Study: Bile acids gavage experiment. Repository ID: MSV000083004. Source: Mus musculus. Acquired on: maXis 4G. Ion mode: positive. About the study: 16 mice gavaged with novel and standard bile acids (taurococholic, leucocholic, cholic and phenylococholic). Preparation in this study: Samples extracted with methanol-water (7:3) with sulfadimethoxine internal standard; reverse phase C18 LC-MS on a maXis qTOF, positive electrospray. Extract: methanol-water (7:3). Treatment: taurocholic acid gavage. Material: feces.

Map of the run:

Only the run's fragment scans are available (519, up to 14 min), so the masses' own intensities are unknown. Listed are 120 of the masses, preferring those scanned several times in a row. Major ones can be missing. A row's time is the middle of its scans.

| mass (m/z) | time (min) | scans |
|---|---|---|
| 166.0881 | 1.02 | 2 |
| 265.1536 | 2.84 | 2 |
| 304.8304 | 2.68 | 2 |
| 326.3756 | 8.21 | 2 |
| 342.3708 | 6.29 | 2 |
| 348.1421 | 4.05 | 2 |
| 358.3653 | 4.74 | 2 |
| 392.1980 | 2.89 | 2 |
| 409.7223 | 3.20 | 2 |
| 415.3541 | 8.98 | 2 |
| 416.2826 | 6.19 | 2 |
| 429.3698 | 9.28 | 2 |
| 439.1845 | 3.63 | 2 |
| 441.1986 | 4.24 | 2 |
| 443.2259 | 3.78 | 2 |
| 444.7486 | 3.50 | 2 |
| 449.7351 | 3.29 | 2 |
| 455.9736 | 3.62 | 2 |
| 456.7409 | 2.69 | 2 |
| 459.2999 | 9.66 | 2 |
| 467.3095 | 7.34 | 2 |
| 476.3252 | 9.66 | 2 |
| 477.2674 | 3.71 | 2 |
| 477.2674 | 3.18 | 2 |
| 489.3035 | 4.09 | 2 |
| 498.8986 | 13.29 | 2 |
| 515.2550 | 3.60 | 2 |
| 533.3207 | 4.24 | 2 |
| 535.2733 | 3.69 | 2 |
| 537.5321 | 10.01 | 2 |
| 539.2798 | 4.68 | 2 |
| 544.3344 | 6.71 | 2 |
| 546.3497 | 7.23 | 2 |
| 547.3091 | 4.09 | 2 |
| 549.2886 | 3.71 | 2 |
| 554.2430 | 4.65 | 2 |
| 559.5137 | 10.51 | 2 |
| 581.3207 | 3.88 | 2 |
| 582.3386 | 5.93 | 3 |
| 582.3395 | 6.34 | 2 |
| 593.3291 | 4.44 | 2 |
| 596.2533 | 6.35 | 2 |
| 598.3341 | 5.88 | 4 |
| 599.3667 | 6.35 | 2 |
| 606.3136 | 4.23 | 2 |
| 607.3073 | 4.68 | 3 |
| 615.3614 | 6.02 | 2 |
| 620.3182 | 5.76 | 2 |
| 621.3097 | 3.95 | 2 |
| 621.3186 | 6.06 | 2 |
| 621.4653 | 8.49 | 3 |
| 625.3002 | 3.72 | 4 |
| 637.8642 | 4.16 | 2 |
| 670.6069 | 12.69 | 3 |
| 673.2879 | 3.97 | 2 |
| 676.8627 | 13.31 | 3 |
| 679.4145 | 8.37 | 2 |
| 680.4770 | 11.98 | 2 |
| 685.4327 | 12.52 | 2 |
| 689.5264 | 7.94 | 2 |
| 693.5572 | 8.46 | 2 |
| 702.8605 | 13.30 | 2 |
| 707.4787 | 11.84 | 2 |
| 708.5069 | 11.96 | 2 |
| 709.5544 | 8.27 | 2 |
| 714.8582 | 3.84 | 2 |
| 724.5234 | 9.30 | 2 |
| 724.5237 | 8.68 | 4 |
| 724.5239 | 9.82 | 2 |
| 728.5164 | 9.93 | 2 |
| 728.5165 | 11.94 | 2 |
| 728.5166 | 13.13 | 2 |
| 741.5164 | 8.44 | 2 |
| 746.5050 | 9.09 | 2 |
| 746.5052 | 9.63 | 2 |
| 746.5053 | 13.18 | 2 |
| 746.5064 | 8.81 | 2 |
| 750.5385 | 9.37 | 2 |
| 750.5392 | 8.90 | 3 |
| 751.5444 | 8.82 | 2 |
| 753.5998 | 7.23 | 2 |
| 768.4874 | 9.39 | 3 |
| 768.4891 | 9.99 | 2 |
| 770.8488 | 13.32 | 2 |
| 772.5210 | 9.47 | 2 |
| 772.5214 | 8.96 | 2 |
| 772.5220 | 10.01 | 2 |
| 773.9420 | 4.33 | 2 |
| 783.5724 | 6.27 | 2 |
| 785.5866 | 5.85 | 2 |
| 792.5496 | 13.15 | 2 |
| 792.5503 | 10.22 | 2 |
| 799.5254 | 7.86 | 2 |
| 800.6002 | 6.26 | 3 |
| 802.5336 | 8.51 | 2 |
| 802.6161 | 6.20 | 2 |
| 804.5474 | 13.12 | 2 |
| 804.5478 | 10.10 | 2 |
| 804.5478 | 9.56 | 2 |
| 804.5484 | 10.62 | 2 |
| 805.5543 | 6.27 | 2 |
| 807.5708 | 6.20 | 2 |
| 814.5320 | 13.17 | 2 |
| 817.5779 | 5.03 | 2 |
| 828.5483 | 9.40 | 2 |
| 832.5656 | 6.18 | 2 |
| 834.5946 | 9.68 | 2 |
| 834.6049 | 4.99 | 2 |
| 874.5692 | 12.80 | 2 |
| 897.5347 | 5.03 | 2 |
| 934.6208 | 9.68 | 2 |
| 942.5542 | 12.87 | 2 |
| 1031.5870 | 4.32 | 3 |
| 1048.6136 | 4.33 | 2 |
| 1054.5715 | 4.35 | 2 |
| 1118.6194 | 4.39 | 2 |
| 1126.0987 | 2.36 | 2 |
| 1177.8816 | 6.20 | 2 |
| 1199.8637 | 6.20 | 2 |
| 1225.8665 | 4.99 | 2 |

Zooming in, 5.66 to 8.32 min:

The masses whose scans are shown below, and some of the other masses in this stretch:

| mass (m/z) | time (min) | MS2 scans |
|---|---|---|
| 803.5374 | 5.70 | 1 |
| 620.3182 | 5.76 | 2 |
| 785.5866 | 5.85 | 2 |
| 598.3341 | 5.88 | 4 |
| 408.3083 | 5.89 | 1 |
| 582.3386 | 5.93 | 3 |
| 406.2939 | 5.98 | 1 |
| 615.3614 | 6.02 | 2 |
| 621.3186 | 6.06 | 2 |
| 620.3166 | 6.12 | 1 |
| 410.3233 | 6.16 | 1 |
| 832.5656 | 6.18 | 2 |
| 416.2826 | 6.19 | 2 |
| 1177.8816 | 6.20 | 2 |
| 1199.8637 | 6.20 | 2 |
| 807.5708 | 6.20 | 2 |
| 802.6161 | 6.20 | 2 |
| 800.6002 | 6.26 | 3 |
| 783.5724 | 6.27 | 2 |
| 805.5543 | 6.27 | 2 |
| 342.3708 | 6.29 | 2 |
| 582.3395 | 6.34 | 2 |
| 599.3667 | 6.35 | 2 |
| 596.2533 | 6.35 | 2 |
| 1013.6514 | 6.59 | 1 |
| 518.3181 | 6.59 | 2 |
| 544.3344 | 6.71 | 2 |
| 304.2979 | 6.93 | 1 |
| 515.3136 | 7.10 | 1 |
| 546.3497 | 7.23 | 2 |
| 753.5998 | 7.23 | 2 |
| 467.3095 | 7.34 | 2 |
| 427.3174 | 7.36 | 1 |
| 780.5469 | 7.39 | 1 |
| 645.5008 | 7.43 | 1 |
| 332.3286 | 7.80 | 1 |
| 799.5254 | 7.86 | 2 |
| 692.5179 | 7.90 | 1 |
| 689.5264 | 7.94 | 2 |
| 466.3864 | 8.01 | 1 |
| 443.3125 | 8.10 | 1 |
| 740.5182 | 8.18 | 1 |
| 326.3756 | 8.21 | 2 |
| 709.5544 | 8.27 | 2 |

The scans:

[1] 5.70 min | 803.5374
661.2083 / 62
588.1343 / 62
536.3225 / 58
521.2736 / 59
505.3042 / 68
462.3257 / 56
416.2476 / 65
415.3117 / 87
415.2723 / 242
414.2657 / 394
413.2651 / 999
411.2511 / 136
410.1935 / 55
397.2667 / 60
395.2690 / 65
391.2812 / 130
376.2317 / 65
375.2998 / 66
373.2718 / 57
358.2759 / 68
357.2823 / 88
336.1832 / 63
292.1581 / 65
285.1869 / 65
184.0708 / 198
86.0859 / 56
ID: Ion formula C48H76NaO8+; adduct and structure open.
Annotated peaks: 285.1869 C19H25O2+ | 373.2718 C22H38NaO3+ | 391.2812 C22H40NaO4+ | 411.2511 C24H36NaO4+ | 413.2651 C24H38NaO4+

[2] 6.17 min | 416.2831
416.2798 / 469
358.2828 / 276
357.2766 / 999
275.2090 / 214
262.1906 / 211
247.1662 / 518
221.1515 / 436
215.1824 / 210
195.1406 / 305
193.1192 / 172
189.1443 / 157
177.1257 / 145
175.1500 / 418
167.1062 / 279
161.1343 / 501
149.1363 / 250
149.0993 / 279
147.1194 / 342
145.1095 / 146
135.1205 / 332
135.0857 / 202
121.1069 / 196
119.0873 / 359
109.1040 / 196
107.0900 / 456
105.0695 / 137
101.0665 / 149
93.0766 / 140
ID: Ion formula probably C24H40NaO4+. The selected precursor is its M+1 isotope peak.

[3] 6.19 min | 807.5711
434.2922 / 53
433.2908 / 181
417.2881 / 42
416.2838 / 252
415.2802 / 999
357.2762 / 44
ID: Ion formula C48H80NaO8+; adduct and structure open. This scan alone may not settle the call.

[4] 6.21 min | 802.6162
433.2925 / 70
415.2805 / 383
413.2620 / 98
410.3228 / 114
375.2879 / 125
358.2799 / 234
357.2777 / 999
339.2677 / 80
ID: Ion formula C48H84NO8+; adduct and structure open. Another ion of the same compound would help confirm this.
Annotated peaks: 339.2677 C24H35O+ | 357.2777 C24H37O2+ | 375.2879 C24H39O3+

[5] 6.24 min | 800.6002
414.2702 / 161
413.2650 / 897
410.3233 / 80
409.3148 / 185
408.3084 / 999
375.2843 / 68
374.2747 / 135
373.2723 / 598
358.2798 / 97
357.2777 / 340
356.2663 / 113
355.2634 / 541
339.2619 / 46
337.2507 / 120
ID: Ion formula probably C48H82NO8+.
Chance of each structure for C48H78O8 [M+NH4]+: CC(CCC(=O)O)C1CCC2C3C(O)CC4CC(OC(=O)CCC(C)C5CCC6C7C(O)CC8CC(O)CCC8(C)C7CC(O)C56C)CCC4(C)C3CCC12C: 0.31 | CC(CCC(=O)OC1CCC2(C)C(C1)CC(O)C1C2CC(O)C2(C)C(C(C)CCC(=O)O)CCC12)C1CCC2C3C(O)CC4CC(O)CCC4(C)C3CCC12C: 0.11 | CC(CCC(=O)OC1CCC2(C)C(C1)CC(O)C1C2CC(O)C2(C)C(C(C)CCC(=O)O)CCC12)C1CCC2C3CCC4CC(O)CCC4(C)C3CC(O)C12C: 0.08 | something else: 0.50
Annotated peaks: 355.2634 C24H35O2+ | 357.2777 C24H37O2+ | 373.2723 C24H37O3+ | 409.3148 C21H45O7+

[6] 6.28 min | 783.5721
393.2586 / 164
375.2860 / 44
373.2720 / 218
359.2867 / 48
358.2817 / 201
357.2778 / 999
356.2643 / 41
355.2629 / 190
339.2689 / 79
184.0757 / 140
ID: Ion formula probably C44H81NO8P+. The selected precursor is its M+1 isotope peak.

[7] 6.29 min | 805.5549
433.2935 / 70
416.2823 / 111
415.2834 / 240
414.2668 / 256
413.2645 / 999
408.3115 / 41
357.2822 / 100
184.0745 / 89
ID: Ion formula probably C48H78NaO8+. Another ion of the same compound would help confirm this.

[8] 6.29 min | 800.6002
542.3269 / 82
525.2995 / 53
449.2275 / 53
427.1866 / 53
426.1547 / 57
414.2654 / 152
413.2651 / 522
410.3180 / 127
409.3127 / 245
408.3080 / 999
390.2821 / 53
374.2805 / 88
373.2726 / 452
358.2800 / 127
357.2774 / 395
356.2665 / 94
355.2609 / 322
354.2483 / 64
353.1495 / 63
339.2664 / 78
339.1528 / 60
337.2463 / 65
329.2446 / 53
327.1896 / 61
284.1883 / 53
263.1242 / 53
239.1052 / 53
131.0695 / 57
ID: Ion formula probably C48H82NO8+.
Chance of each structure for C48H78O8 [M+NH4]+: CC(CCC(=O)O)C1CCC2C3C(O)CC4CC(OC(=O)CCC(C)C5CCC6C7C(O)CC8CC(O)CCC8(C)C7CC(O)C56C)CCC4(C)C3CCC12C: 0.31 | CC(CCC(=O)OC1CCC2(C)C(C1)CC(O)C1C2CC(O)C2(C)C(C(C)CCC(=O)O)CCC12)C1CCC2C3C(O)CC4CC(O)CCC4(C)C3CCC12C: 0.11 | CC(CCC(=O)OC1CCC2(C)C(C1)CC(O)C1C2CC(O)C2(C)C(C(C)CCC(=O)O)CCC12)C1CCC2C3CCC4CC(O)CCC4(C)C3CC(O)C12C: 0.08 | something else: 0.50
Annotated peaks: 131.0695 C6H11O3+ | 354.2483 C16H36NO7+ | 357.2774 C24H37O2+ | 373.2726 C24H37O3+ | 410.3180 C28H42O2+• | 414.2654 C25H36NO4+

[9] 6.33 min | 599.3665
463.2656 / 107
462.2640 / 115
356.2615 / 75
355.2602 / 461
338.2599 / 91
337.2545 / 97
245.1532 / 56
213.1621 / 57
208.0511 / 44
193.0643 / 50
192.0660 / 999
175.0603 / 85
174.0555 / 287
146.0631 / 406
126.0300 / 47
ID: C34H51N2O7+; most likely C34H47NO7 as [M+NH4]+. No structure assigned. Likely class: Steroids and steroid derivatives.
Chance of each structure for C34H47NO7 [M+NH4]+: CC(CCC(=O)O)C1CCC2C3C(O)CC4CC(OC(=O)CC5C(=O)Nc6ccccc65)CCC4(C)C3CC(O)C12C (in silico): 0.15 | something else: 0.85
Annotated peaks: 174.0555 C10H8NO2+ | 192.0660 C10H10NO3+ | 193.0643 C14H9O+ | 245.1532 C16H21O2+ | 337.2545 C24H33O+ | 355.2602 C19H35N2O4+ | 462.2640 C26H38O7+•

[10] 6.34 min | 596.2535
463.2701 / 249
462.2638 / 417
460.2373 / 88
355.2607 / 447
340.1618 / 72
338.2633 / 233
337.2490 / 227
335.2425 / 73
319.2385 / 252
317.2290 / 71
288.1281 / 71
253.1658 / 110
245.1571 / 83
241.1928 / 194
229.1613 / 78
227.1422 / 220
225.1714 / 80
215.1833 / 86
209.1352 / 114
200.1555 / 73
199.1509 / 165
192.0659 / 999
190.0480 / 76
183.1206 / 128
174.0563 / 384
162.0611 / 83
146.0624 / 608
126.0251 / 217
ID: [M+H]+ of C26H45NO10S2; a weak lead is 3-Sulfocholyltaurine, CC(CCC(=O)NCCS(=O)(=O)O)C1CCC2C3C(O)CC4CC(OS(=O)(=O)O)CCC4(C)C3CC(O)C12C or something close to it. Likely class: Steroids and steroid derivatives. This scan alone may not settle the call.
Chance of each structure for C26H45NO10S2 [M+H]+: 3-Sulfocholyltaurine, CC(CCC(=O)NCCS(=O)(=O)O)C1CCC2C3C(O)CC4CC(OS(=O)(=O)O)CCC4(C)C3CC(O)C12C: 0.32 | CC(CCC(=O)NCCS(=O)(=O)O)C1CCC2C3C(OS(=O)(=O)O)CC4CC(O)CCC4(C)C3CC(O)C12C: 0.08 | something else: 0.60
Annotated peaks: 183.1206 C11H19S+ | 192.0659 C10H10NO3+ | 199.1509 C12H23S+ | 209.1352 C13H21S+ | 215.1833 C13H27S+ | 227.1422 C16H19O+ | 229.1613 C13H25OS+ | 245.1571 C13H25O2S+ | 253.1658 C11H25O6+ | 317.2290 C21H33S+ | 460.2373 C22H38NO7S+

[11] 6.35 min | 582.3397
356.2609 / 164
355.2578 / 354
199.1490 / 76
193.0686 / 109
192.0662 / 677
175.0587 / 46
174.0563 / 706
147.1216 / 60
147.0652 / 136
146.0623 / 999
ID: Appears at about the same time as scan 9, and together they fit one molecule, C34H47NO7, as [M+NH4]+ there and [M+H]+ here. So this ion is probably C34H48NO7+.

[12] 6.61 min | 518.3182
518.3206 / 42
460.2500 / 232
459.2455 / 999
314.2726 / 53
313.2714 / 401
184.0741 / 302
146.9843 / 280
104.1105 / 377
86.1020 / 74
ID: Ion formula C24H50NNaO7P+; adduct and structure open. This scan alone may not settle the call.

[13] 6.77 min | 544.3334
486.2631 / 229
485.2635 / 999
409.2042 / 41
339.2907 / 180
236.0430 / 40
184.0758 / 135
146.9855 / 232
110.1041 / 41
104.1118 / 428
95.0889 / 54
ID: C26H52NNaO7P+; most likely C26H52NO7P as [M+Na]+. No structure assigned. Likely class: Glycerophospholipids.
Annotated peaks: 184.0758 C12H10NO+ | 339.2907 C21H39O3+ | 485.2635 C23H43NaO7P+ (loss of C3H9N)

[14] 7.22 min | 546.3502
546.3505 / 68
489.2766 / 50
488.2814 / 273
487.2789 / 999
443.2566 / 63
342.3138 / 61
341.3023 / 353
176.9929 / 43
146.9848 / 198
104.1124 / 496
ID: A weak lead: LPC 18:0, C26H54NO7P, [M+Na]+.
Annotated peaks: 146.9848 C4H4O4P+ | 176.9929 C3H7NaO5P+ | 487.2789 C23H45NaO7P+ (loss of C3H9N) | 546.3505 C26H54NNaO7P+ precursor

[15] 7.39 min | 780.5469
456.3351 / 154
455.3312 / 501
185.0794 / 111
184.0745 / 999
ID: Lipid: PC 36:5 (C44H78NO8P, [M+H]+). Sum composition; the individual chains are not resolved.
Annotated peaks: 184.0745 C5H15NO4P+

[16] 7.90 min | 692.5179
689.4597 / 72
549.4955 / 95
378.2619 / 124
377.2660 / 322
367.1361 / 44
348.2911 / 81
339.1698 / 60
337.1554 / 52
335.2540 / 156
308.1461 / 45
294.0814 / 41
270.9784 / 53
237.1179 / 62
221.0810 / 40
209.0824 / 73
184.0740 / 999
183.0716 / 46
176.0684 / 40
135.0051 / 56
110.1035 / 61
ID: [M+H]+ of PC 29:0, C37H74NO8P (rule-based lipid annotation).
Annotated peaks: 184.0740 C5H15NO4P+ | 221.0810 C12H13O4+ | 337.1554 C18H26O4P+ | 348.2911 C22H38NO2+

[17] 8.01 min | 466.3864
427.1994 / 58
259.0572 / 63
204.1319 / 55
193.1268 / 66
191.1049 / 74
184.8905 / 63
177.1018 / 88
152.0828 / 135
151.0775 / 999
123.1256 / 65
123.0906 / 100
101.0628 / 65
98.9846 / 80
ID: Ion formula probably C28H52NO4+. Some main peaks are unassigned, so the spectrum may be mixed.

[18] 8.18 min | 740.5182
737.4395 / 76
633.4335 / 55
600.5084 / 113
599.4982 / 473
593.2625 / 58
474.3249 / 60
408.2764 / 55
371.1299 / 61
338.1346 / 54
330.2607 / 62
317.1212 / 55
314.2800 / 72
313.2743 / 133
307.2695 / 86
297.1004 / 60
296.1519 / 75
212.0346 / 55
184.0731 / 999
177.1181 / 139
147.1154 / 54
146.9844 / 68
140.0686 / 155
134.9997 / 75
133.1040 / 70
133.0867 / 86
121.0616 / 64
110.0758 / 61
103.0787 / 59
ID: Ion formula C41H75NO8P+; adduct and structure open. Likely class: Glycerophospholipids.
Annotated peaks: 146.9844 C4H4O4P+ | 184.0731 C5H15NO4P+ | 313.2743 C19H37O3+ | 408.2764 C23H38NO5+

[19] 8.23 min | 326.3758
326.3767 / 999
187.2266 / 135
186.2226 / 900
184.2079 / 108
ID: [M]+ of C22H48N: Didecyl-dimethylammonium, CCCCCCCCCC[N+](C)(C)CCCCCCCCCC, or an isomer much like it. Likely class: Organonitrogen compounds.
Annotated peaks: 186.2226 C12H28N+ | 326.3767 C22H48N+ precursor

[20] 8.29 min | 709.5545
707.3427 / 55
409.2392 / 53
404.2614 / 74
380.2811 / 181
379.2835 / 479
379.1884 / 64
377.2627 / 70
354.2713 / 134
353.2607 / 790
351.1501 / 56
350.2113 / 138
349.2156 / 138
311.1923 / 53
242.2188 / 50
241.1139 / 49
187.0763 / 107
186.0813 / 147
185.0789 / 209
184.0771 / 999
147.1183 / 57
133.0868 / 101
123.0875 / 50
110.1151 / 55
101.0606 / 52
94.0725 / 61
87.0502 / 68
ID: Low-mass fragments fit 133.0868 C6H13O3+, 101.0606 C5H9O2+.

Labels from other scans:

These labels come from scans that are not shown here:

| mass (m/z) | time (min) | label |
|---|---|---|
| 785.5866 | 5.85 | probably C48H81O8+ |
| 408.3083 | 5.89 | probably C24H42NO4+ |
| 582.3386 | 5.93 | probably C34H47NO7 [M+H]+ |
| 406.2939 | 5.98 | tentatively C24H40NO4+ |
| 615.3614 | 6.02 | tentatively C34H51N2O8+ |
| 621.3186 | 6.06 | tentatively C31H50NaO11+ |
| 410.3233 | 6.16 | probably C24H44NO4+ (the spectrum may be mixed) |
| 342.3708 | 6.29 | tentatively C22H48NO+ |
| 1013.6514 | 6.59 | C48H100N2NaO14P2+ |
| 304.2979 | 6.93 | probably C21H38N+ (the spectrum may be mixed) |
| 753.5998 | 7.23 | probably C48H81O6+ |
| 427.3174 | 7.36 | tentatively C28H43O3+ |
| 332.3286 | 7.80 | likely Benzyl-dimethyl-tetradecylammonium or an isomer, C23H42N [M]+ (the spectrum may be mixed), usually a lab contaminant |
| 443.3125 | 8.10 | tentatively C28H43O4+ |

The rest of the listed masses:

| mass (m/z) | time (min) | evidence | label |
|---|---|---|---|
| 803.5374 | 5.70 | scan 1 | C48H76NaO8+ |
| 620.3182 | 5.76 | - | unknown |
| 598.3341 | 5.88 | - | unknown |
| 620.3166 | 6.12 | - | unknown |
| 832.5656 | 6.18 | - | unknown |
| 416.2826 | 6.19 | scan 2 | perhaps an isotope peak of C24H40NaO4+ |
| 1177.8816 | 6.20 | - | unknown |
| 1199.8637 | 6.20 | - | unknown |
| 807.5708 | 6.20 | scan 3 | probably C48H80NaO8+ |
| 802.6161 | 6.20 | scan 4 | probably C48H84NO8+ |
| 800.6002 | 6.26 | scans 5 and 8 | tentatively C48H82NO8+ |
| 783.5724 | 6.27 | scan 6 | perhaps an isotope peak of C44H81NO8P+ |
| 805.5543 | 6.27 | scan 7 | tentatively C48H78NaO8+ |
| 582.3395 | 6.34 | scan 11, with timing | probably [M+H]+ of the molecule that gives 599.3667 (C34H47NO7) |
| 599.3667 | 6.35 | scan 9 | probably C34H47NO7 [M+NH4]+ |
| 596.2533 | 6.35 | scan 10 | tentatively 3-Sulfocholyltaurine or an isomer, C26H45NO10S2 [M+H]+ |
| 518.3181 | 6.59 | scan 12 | probably C24H50NNaO7P+ |
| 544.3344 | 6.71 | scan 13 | probably C26H52NO7P [M+Na]+ |
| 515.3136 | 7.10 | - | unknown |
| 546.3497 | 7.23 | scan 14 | tentatively LPC 18:0, C26H54NO7P [M+Na]+ |
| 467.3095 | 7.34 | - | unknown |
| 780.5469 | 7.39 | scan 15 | PC 36:5, C44H78NO8P [M+H]+ |
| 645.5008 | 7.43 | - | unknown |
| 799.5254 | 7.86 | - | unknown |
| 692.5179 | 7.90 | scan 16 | PC 29:0, C37H74NO8P [M+H]+ |
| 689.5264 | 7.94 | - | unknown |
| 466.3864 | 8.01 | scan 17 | tentatively C28H52NO4+ (the spectrum may be mixed) |
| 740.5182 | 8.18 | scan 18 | C41H75NO8P+ |
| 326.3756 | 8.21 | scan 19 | Didecyl-dimethylammonium or an isomer, C22H48N [M]+, usually a lab contaminant |
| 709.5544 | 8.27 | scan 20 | unknown |

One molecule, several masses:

- At 6.35 min, 2 masses probably come from one molecule, C34H47NO7: 599.3667 [M+NH4]+ and 582.3395 [M+H]+.